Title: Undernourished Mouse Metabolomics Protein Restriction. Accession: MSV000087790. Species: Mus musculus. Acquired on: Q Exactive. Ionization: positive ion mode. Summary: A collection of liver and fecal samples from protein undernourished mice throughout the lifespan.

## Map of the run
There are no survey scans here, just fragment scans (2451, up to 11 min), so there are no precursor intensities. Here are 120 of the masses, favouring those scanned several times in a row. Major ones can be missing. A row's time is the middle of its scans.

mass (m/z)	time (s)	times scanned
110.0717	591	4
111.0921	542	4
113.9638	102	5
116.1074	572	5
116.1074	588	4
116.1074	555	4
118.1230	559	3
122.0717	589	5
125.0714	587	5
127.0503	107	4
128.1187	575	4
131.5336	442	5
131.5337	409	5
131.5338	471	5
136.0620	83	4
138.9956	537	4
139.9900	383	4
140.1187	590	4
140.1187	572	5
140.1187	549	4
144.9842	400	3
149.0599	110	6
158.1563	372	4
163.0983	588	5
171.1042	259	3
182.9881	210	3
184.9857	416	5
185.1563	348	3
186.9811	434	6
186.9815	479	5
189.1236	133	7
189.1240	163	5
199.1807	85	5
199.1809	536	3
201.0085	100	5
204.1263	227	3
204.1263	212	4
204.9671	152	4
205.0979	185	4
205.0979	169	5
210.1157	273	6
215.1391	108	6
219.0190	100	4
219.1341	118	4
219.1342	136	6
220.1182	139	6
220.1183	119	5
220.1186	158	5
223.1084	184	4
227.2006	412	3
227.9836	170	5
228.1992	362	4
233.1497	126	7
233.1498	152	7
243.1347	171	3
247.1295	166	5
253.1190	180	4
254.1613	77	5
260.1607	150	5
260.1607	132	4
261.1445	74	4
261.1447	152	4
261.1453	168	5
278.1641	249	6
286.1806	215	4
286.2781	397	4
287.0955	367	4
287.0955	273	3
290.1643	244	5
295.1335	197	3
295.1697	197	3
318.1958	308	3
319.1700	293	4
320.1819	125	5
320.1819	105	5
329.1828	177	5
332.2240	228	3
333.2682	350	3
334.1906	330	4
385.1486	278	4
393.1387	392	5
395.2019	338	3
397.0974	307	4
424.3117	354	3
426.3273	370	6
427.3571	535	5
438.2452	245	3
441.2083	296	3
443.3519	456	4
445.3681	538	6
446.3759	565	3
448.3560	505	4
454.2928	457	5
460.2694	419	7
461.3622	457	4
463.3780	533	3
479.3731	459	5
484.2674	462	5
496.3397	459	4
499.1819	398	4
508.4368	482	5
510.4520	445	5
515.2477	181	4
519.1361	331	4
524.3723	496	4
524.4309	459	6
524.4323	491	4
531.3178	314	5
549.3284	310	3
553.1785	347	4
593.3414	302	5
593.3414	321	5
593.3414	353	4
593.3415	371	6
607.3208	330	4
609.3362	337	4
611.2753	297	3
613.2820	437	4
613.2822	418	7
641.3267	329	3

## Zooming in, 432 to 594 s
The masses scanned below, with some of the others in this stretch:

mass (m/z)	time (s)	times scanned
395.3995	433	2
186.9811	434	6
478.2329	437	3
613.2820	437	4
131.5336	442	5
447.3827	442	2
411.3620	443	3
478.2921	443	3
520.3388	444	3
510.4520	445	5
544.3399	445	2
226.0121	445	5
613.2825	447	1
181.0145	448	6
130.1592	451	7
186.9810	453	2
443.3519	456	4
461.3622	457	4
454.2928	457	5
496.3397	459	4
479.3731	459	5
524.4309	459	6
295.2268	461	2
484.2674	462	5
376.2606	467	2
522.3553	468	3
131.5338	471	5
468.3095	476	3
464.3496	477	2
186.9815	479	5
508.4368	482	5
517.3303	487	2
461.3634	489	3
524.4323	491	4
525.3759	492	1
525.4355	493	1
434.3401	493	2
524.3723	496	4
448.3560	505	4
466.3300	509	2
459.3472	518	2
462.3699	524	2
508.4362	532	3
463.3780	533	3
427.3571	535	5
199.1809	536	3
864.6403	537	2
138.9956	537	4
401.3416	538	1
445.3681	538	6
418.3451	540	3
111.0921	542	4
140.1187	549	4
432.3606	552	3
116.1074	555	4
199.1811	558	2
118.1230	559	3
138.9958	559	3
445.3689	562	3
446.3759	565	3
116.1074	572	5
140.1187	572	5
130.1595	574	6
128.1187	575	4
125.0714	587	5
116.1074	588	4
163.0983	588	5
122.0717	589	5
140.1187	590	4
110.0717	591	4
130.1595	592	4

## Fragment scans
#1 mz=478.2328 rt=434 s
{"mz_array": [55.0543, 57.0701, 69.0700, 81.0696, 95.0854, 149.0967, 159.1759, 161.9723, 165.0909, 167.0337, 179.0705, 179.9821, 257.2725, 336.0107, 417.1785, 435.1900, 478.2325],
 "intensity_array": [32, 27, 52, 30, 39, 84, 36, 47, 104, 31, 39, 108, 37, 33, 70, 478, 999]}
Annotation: Ranked ion formulas (unconfirmed): C23H38NNaO6P+, score 0.08; C20H42KNO7P+, score 0.08. Small ions: 149.0967 C10H13O+, 95.0854 C7H11+, 81.0696 C6H9+, 69.0700 C5H9+, 57.0701 C4H9+, 55.0543 C4H7+.

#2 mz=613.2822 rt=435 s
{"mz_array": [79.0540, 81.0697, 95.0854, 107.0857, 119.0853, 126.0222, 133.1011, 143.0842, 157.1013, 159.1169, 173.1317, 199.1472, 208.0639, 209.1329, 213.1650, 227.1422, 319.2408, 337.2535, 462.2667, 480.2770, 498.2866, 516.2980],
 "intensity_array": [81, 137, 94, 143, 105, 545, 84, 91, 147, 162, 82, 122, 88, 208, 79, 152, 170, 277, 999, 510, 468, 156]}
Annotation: [M+NH4]+ of C26H45NO10S2; a weak lead is 3-Sulfocholyltaurine, CC(CCC(=O)NCCS(=O)(=O)O)C1CCC2C3C(O)CC4CC(OS(=O)(=O)O)CCC4(C)C3CC(O)C12C or something close to it. Class: Steroids and steroid derivatives.
Chance of each structure for C26H45NO10S2 [M+NH4]+:
3-Sulfocholyltaurine, CC(CCC(=O)NCCS(=O)(=O)O)C1CCC2C3C(O)CC4CC(OS(=O)(=O)O)CCC4(C)C3CC(O)C12C, p=0.26
CC(CCC(=O)NCCS(=O)(=O)O)C1CCC2C3C(OS(=O)(=O)O)CC4CC(O)CCC4(C)C3CC(O)C12C, p=0.16
not listed, p=0.58
Assigned peaks:
79.0540 C6H7+
81.0697 C6H9+
95.0854 C7H11+
107.0857 C8H11+
119.0853 C9H11+
126.0222 C2H8NO3S+
133.1011 C10H13+
157.1013 C12H13+
159.1169 C12H15+
173.1317 C13H17+
199.1472 C15H19+
208.0639 C7H14NO4S+
209.1329 C16H17+
227.1422 C16H19O+
516.2980 C26H46NO7S+ loss of H3NO3S

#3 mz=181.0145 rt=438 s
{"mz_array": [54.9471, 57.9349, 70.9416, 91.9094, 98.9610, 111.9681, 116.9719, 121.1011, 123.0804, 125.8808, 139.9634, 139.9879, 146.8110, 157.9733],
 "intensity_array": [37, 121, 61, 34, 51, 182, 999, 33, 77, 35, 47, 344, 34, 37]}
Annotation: Likely inorganic or metal-containing ion.

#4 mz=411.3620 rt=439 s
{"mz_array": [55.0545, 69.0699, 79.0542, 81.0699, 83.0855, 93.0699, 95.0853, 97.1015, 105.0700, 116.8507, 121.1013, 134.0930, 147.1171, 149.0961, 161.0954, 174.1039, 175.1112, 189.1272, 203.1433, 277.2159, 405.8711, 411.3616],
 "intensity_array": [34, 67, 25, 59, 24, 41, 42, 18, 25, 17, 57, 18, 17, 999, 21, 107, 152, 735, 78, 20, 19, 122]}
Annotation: [M+H]+ of C29H46O; a weak lead is CC(C)=CCCC(C)CCCC(C)=CCCC1(C)CCc2cc(C)c(C)c(C)c2O1 or something close to it. Class: Prenol lipids.
Chance of each structure:
CC(C)=CCCC(C)CCCC(C)=CCCC1(C)CCc2cc(C)c(C)c(C)c2O1 as [M+H]+, p=0.09
CC(C)=CCCC(C)CCCC(C)CCCC1(C)CCc2c(C)c(O)c(C)c(C)c2O1 as [M+H-H2O]+, p=0.06
CC(C)=CCCC(C)CCCC(C)=CCCC1(C)CCc2c(C)cc(C)c(C)c2O1 as [M+H]+ (in silico), p=0.03
not listed, p=0.82
Assigned peaks:
69.0699 C5H9+
81.0699 C6H9+
93.0699 C7H9+
95.0853 C7H11+
121.1013 C9H13+
149.0961 C10H13O+
174.1039 C12H14O+•
175.1112 C12H15O+
189.1272 C13H17O+
203.1433 C14H19O+
411.3616 precursor

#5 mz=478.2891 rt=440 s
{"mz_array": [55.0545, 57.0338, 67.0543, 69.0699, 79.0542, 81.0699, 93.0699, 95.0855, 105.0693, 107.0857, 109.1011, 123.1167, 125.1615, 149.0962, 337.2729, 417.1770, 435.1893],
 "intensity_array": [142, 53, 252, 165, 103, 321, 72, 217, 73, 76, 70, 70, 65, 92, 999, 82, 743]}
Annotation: Small ions: 149.0962 C10H13O+, 123.1167 C9H15+, 109.1011 C8H13+, 107.0857 C8H11+, 105.0693 C8H9+, 95.0855 C7H11+, 93.0699 C7H9+, 81.0699 C6H9+, 79.0542 C6H7+, 69.0699 C5H9+, 67.0543 C5H7+, 57.0338 C3H5O+, 55.0545 C4H7+.

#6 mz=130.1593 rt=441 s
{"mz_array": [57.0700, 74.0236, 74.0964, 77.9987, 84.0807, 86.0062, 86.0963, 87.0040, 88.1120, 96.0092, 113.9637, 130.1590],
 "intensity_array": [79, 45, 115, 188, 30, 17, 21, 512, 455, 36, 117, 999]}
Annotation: Composition C8H20N+; not identified further. May be an in-source fragment.

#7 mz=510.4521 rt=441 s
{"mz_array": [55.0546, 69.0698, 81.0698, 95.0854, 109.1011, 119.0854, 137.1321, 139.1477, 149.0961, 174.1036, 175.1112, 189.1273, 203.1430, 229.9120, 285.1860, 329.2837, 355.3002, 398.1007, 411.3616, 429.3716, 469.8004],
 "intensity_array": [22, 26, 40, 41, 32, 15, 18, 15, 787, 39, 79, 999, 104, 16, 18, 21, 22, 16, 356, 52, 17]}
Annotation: Ranked ion formulas (unconfirmed): C31H60NO4+, score 0.87. If C31H60NO4+: assigned product ions: 429.3716 C29H49O2+, 411.3616 C29H47O+, 203.1430 C14H19O+, 189.1273 C13H17O+, 175.1112 C12H15O+, 149.0961 C10H13O+, 95.0854 C7H11+.

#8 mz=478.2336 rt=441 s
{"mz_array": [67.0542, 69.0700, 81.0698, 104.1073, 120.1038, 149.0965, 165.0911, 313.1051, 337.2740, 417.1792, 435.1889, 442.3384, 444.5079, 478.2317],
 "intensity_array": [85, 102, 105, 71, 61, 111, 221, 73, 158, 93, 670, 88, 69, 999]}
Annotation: Ranked ion formulas (unconfirmed): C18H42NO9P2+, score 0.11; C23H38NNaO6P+, score 0.10; C20H42KNO7P+, score 0.09. Small ions: 149.0965 C10H13O+, 104.1073 C5H14NO+, 81.0698 C6H9+, 69.0700 C5H9+, 67.0542 C5H7+.

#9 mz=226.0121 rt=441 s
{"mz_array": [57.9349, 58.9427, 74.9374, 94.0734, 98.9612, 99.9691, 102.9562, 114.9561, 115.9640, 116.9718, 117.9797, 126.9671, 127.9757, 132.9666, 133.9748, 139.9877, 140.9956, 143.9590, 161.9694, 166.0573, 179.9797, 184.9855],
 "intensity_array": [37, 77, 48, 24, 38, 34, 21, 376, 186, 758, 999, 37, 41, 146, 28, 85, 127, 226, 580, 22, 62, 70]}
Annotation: Likely inorganic or metal-containing ion.

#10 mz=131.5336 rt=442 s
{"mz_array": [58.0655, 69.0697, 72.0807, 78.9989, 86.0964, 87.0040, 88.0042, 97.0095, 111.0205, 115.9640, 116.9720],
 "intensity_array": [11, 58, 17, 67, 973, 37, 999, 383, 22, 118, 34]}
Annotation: Unassigned.

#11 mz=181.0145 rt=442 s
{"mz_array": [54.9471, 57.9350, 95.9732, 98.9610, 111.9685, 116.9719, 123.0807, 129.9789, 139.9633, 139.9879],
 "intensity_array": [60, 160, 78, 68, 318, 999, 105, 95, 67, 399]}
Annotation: Likely inorganic or metal-containing ion.

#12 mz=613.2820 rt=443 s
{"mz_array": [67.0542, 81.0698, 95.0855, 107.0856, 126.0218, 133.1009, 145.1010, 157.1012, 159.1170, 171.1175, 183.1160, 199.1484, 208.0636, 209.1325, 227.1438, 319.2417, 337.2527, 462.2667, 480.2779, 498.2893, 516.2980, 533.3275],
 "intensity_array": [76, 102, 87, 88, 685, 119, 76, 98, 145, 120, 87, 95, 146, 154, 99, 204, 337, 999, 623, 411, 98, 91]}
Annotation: [M+NH4]+ of C26H45NO10S2; a weak lead is 3-Sulfocholyltaurine, CC(CCC(=O)NCCS(=O)(=O)O)C1CCC2C3C(O)CC4CC(OS(=O)(=O)O)CCC4(C)C3CC(O)C12C or something close to it. Class: Steroids and steroid derivatives.
Chance of each structure for C26H45NO10S2 [M+NH4]+:
3-Sulfocholyltaurine, CC(CCC(=O)NCCS(=O)(=O)O)C1CCC2C3C(O)CC4CC(OS(=O)(=O)O)CCC4(C)C3CC(O)C12C, p=0.26
CC(CCC(=O)NCCS(=O)(=O)O)C1CCC2C3C(OS(=O)(=O)O)CC4CC(O)CCC4(C)C3CC(O)C12C, p=0.16
not listed, p=0.58
Assigned peaks:
67.0542 C5H7+
81.0698 C6H9+
95.0855 C7H11+
107.0856 C8H11+
126.0218 C2H8NO3S+
133.1009 C10H13+
145.1010 C11H13+
157.1012 C12H13+
159.1170 C12H15+
171.1175 C13H15+
183.1160 C14H15+
199.1484 C15H19+
208.0636 C7H14NO4S+
227.1438 C16H19O+
480.2779 C22H42NO10+
498.2893 C23H48NO6S2+
516.2980 C26H46NO7S+ loss of H3NO3S
533.3275 C26H49N2O7S+ loss of SO3

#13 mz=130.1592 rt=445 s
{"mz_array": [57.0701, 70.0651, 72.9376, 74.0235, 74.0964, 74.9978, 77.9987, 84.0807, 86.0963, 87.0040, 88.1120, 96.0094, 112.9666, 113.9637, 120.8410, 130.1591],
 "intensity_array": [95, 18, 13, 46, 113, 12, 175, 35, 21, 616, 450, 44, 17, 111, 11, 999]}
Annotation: Composition C8H20N+; not identified further.

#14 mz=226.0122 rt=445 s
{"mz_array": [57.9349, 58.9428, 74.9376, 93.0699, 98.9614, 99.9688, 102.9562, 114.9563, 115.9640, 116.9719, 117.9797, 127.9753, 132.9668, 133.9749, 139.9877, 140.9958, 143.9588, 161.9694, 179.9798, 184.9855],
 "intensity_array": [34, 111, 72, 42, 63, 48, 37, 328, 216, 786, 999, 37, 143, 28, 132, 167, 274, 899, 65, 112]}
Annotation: Likely inorganic or metal-containing ion.

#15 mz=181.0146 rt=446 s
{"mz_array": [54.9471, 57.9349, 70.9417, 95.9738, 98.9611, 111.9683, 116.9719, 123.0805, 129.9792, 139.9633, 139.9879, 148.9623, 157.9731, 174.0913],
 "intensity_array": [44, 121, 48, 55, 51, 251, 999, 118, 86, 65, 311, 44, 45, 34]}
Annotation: Likely inorganic or metal-containing ion.

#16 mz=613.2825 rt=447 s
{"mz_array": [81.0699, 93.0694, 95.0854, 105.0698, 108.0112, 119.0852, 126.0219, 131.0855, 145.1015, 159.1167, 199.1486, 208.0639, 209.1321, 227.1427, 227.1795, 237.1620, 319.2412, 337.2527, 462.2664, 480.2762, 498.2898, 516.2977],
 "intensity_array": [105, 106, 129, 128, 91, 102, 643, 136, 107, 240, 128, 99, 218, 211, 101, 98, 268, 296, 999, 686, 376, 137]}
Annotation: [M+NH4]+ of C26H45NO10S2; a weak lead is 3-Sulfocholyltaurine, CC(CCC(=O)NCCS(=O)(=O)O)C1CCC2C3C(O)CC4CC(OS(=O)(=O)O)CCC4(C)C3CC(O)C12C or something close to it. Class: Steroids and steroid derivatives.
Chance of each structure for C26H45NO10S2 [M+NH4]+:
3-Sulfocholyltaurine, CC(CCC(=O)NCCS(=O)(=O)O)C1CCC2C3C(O)CC4CC(OS(=O)(=O)O)CCC4(C)C3CC(O)C12C, p=0.26
CC(CCC(=O)NCCS(=O)(=O)O)C1CCC2C3C(OS(=O)(=O)O)CC4CC(O)CCC4(C)C3CC(O)C12C, p=0.16
not listed, p=0.58
Assigned peaks:
81.0699 C6H9+
93.0694 C7H9+
95.0854 C7H11+
105.0698 C8H9+
108.0112 C2H6NO2S+
119.0852 C9H11+
126.0219 C2H8NO3S+
131.0855 C10H11+
145.1015 C11H13+
159.1167 C12H15+
199.1486 C15H19+
208.0639 C7H14NO4S+
227.1427 C16H19O+
227.1795 C17H23+
237.1620 C10H25N2O2S+
498.2898 C23H48NO6S2+
516.2977 C26H46NO7S+ loss of H3NO3S

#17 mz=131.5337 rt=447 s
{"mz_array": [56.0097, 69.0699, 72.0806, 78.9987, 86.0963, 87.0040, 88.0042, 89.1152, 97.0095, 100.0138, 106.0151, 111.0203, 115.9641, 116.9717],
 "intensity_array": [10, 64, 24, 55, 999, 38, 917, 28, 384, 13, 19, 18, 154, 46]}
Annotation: Unassigned.

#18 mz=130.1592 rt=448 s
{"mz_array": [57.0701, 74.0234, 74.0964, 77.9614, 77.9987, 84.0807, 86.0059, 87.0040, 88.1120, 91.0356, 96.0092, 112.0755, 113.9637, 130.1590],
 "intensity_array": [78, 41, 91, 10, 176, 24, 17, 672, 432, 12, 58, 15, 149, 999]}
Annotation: Composition C8H20N+; not identified further.

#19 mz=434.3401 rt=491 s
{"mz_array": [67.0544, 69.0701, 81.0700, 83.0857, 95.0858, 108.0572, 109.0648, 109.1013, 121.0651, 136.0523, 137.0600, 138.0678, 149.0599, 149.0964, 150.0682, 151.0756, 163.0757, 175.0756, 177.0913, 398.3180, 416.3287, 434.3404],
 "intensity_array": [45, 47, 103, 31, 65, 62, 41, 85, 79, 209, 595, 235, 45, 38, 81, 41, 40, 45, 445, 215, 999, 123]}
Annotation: Ranked ion formulas (unconfirmed): C25H44N3O3+, score 0.58. If right, neutral C25H43N3O3, [M+H]+. If C25H44N3O3+: peaks explained: 416.3287 C25H42N3O2+, 398.3180 C25H40N3O+, 177.0913 C11H13O2+, 175.0756 C11H11O2+, 151.0756 C9H11O2+, 149.0599 C9H9O2+, 137.0600 C8H9O2+, 121.0651 C8H9O+, 109.1013 C8H13+, 109.0648 C7H9O+, 95.0858 C7H11+, 81.0700 C6H9+, 69.0701 C5H9+, 67.0544 C5H7+. Neutral losses: H2O to 416.3287, 2 H2O to 398.3180.

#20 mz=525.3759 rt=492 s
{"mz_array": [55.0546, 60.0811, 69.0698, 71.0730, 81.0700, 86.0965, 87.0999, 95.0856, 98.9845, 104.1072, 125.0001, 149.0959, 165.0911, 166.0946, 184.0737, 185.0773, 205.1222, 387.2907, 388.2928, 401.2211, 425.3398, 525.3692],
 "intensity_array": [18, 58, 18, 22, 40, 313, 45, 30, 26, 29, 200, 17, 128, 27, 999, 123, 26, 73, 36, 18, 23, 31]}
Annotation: Composition C26H55NO7P+; not identified further. What was isolated is the M+1 isotope of that ion.

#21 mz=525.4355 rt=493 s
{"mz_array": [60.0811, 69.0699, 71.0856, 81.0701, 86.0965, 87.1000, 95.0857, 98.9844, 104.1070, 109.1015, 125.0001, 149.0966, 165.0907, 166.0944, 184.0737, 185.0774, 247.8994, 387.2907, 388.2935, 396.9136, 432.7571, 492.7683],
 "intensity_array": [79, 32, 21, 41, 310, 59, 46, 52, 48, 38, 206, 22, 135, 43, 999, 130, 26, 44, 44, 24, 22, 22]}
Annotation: Small ions: 86.0965 C5H12N+, 60.0811 C3H10N+.

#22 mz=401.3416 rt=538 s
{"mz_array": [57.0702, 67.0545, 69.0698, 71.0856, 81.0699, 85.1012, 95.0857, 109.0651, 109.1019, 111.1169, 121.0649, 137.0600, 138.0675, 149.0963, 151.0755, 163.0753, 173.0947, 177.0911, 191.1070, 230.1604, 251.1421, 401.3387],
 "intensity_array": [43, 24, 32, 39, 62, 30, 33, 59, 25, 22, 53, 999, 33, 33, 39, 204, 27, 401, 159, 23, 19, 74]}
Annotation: Composition C27H45O2+; not identified further. Class: Prenol lipids. This scan alone may not settle the call.
Assigned peaks:
57.0702 C4H9+
81.0699 C6H9+
109.0651 C7H9O+
121.0649 C8H9O+
137.0600 C8H9O2+
163.0753 C10H11O2+
177.0911 C11H13O2+
191.1070 C12H15O2+
401.3387 precursor

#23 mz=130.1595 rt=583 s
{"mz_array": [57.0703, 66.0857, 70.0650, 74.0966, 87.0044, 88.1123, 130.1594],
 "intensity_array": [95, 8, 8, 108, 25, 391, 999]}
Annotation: Composition C8H20N+; not identified further. Class: Organonitrogen compounds.
Assigned peaks:
57.0703 C4H9+ loss of C4H11N
74.0966 C4H12N+ loss of C4H8
88.1123 C5H14N+ loss of C3H6
130.1594 precursor

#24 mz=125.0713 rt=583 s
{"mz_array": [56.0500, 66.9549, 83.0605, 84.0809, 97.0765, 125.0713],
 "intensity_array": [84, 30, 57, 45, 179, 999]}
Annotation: Composition C6H9N2O+; not identified further.
Assigned peaks:
56.0500 C3H6N+ loss of C3H3NO
83.0605 C4H7N2+ loss of C2H2O
97.0765 C5H9N2+ loss of CO
125.0713 precursor

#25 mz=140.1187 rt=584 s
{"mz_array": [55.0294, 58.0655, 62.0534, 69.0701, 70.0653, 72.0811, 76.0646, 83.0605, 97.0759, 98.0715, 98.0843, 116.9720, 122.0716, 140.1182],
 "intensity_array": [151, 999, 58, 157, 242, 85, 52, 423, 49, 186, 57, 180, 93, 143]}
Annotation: Ion C7H14N3+, likely [M+H]+ of C7H13N3; structure open.
Chance of each structure for C7H13N3 [M+H]+:
Triazabicyclodecene, C1CN=C2NCCCN2C1, p=0.23
not listed, p=0.77
Assigned peaks:
55.0294 C2H3N2+ loss of C5H11N
58.0655 C3H8N+ loss of C4H6N2
69.0701 C5H9+ loss of C2H5N3
70.0653 C4H8N+ loss of C3H6N2
72.0811 C4H10N+ loss of C3H4N2
83.0605 C4H7N2+ loss of C3H7N
97.0759 C5H9N2+ loss of C2H5N
98.0715 C4H8N3+ loss of C3H6
140.1182 precursor

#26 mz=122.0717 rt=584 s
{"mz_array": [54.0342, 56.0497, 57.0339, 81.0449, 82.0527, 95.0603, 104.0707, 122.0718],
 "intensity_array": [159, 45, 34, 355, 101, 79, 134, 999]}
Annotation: Composition C6H8N3+; not identified further.
Assigned peaks:
54.0342 C3H4N+ loss of C3H4N2
56.0497 C3H6N+ loss of C3H2N2
81.0449 C4H5N2+ loss of C2H3N
95.0603 C5H7N2+ loss of HCN
122.0718 precursor

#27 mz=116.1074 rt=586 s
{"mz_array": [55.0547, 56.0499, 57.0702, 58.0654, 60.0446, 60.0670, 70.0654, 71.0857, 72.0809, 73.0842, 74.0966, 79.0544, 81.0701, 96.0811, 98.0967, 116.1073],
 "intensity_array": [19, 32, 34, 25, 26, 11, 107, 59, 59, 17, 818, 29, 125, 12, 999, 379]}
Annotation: Composition C6H14NO+; not identified further.
Assigned peaks:
70.0654 C4H8N+ loss of C2H6O
71.0857 C5H11+ loss of CH3NO
72.0809 C4H10N+ loss of C2H4O
74.0966 C4H12N+ loss of C2H2O
81.0701 C6H9+ loss of H2O + NH3
98.0967 C6H12N+ loss of H2O
116.1073 precursor

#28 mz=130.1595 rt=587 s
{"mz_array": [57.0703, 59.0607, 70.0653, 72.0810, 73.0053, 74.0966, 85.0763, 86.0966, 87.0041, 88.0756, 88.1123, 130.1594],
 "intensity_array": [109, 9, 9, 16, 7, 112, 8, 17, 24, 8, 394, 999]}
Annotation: Composition C8H20N+; not identified further. Class: Organonitrogen compounds.
Assigned peaks:
57.0703 C4H9+ loss of C4H11N
72.0810 C4H10N+ loss of C4H10
74.0966 C4H12N+ loss of C4H8
86.0966 C5H12N+ loss of C3H8
88.1123 C5H14N+ loss of C3H6
130.1594 precursor

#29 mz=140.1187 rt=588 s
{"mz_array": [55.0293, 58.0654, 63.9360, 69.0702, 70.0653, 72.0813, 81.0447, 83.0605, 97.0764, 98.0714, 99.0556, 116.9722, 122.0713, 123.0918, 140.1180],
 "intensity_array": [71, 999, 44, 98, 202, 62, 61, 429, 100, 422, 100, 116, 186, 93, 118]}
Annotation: Ion C7H14N3+, likely [M+H]+ of C7H13N3; structure open.
Chance of each structure for C7H13N3 [M+H]+:
Triazabicyclodecene, C1CN=C2NCCCN2C1, p=0.23
not listed, p=0.77
Assigned peaks:
55.0293 C2H3N2+ loss of C5H11N
58.0654 C3H8N+ loss of C4H6N2
69.0702 C5H9+ loss of C2H5N3
70.0653 C4H8N+ loss of C3H6N2
72.0813 C4H10N+ loss of C3H4N2
81.0447 C4H5N2+ loss of C3H9N
83.0605 C4H7N2+ loss of C3H7N
97.0764 C5H9N2+ loss of C2H5N
98.0714 C4H8N3+ loss of C3H6
123.0918 C7H11N2+ loss of NH3
140.1180 precursor

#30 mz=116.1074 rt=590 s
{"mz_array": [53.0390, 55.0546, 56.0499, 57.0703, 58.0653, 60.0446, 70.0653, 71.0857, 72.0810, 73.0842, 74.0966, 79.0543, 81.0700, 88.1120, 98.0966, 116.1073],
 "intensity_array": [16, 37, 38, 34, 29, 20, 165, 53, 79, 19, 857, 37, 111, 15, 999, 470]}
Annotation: Composition C6H14NO+; not identified further.
Assigned peaks:
70.0653 C4H8N+ loss of C2H6O
71.0857 C5H11+ loss of CH3NO
72.0810 C4H10N+ loss of C2H4O
74.0966 C4H12N+ loss of C2H2O
81.0700 C6H9+ loss of H2O + NH3
98.0966 C6H12N+ loss of H2O
116.1073 precursor

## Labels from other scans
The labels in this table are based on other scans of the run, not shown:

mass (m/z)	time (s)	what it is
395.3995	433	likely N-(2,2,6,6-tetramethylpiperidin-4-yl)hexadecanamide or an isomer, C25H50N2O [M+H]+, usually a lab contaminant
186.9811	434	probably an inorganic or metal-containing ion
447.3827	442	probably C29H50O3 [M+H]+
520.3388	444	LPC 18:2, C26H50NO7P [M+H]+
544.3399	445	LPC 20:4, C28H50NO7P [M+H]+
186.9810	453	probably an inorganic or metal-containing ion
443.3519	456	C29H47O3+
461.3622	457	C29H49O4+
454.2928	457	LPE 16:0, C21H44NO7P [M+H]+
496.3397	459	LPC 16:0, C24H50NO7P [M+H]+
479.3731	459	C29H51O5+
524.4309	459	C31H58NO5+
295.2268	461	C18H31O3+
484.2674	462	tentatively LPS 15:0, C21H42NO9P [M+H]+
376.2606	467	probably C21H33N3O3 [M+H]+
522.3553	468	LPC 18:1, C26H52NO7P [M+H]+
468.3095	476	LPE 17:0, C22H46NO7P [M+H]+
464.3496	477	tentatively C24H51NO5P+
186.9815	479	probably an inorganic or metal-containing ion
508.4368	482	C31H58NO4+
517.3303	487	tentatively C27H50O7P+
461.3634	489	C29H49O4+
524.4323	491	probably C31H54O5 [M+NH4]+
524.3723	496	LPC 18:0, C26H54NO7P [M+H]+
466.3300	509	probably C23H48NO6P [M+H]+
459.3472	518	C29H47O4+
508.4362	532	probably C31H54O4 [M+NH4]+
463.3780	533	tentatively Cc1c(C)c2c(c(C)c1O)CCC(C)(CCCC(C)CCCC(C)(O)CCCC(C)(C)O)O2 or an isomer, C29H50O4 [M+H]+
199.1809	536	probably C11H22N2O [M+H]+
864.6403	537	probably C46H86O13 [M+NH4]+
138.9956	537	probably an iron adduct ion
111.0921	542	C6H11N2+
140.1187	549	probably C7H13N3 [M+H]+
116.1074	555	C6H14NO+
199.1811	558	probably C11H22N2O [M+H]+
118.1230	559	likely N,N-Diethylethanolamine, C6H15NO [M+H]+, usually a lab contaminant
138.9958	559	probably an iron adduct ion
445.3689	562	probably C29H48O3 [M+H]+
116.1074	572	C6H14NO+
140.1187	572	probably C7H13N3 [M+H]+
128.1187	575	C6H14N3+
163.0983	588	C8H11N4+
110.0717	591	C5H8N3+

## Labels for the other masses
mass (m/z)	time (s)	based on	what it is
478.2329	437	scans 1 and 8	unlabelled
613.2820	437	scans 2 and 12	tentatively 3-Sulfocholyltaurine or an isomer, C26H45NO10S2 [M+NH4]+
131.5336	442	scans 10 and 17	unlabelled
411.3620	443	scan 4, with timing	tentatively CC(C)=CCCC(C)CCCC(C)=CCCC1(C)CCc2cc(C)c(C)c(C)c2O1 or an isomer, C29H46O [M+H]+, though it may just be [M+H-2H2O]+ of the molecule that gives 447.3827 (C29H50O3)
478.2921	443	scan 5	unlabelled
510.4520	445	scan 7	unlabelled
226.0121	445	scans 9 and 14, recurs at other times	probably an inorganic or metal-containing ion (perhaps background, or a peak's tail)
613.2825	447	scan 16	tentatively 3-Sulfocholyltaurine or an isomer, C26H45NO10S2 [M+NH4]+
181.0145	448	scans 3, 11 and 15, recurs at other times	probably an inorganic or metal-containing ion (perhaps background, or a peak's tail)
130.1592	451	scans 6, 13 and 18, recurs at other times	probably C8H20N+ (perhaps background, or a peak's tail)
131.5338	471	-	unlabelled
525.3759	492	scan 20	perhaps an isotope peak of C26H55NO7P+
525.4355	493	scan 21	unlabelled
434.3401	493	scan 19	unlabelled
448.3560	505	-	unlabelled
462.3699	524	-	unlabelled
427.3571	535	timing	probably [M+H-2H2O]+ of the molecule that gives 463.3780 (C29H50O4)
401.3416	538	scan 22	probably C27H45O2+
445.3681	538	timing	probably [M+H-H2O]+ of the molecule that gives 463.3780 (C29H50O4)
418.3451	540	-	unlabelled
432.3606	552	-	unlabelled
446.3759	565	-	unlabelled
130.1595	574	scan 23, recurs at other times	C8H20N+ (perhaps background, or a peak's tail)
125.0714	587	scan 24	C6H9N2O+
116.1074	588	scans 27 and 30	C6H14NO+
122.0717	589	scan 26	C6H8N3+
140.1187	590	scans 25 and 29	probably C7H13N3 [M+H]+
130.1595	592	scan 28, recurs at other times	C8H20N+ (perhaps background, or a peak's tail)

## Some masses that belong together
- At 533 s, 3 masses probably come from one molecule, tentatively Cc1c(C)c2c(c(C)c1O)CCC(C)(CCCC(C)CCCC(C)(O)CCCC(C)(C)O)O2 or an isomer (C29H50O4): 463.3780 [M+H]+, 445.3681 [M+H-H2O]+ and 427.3571 [M+H-2H2O]+.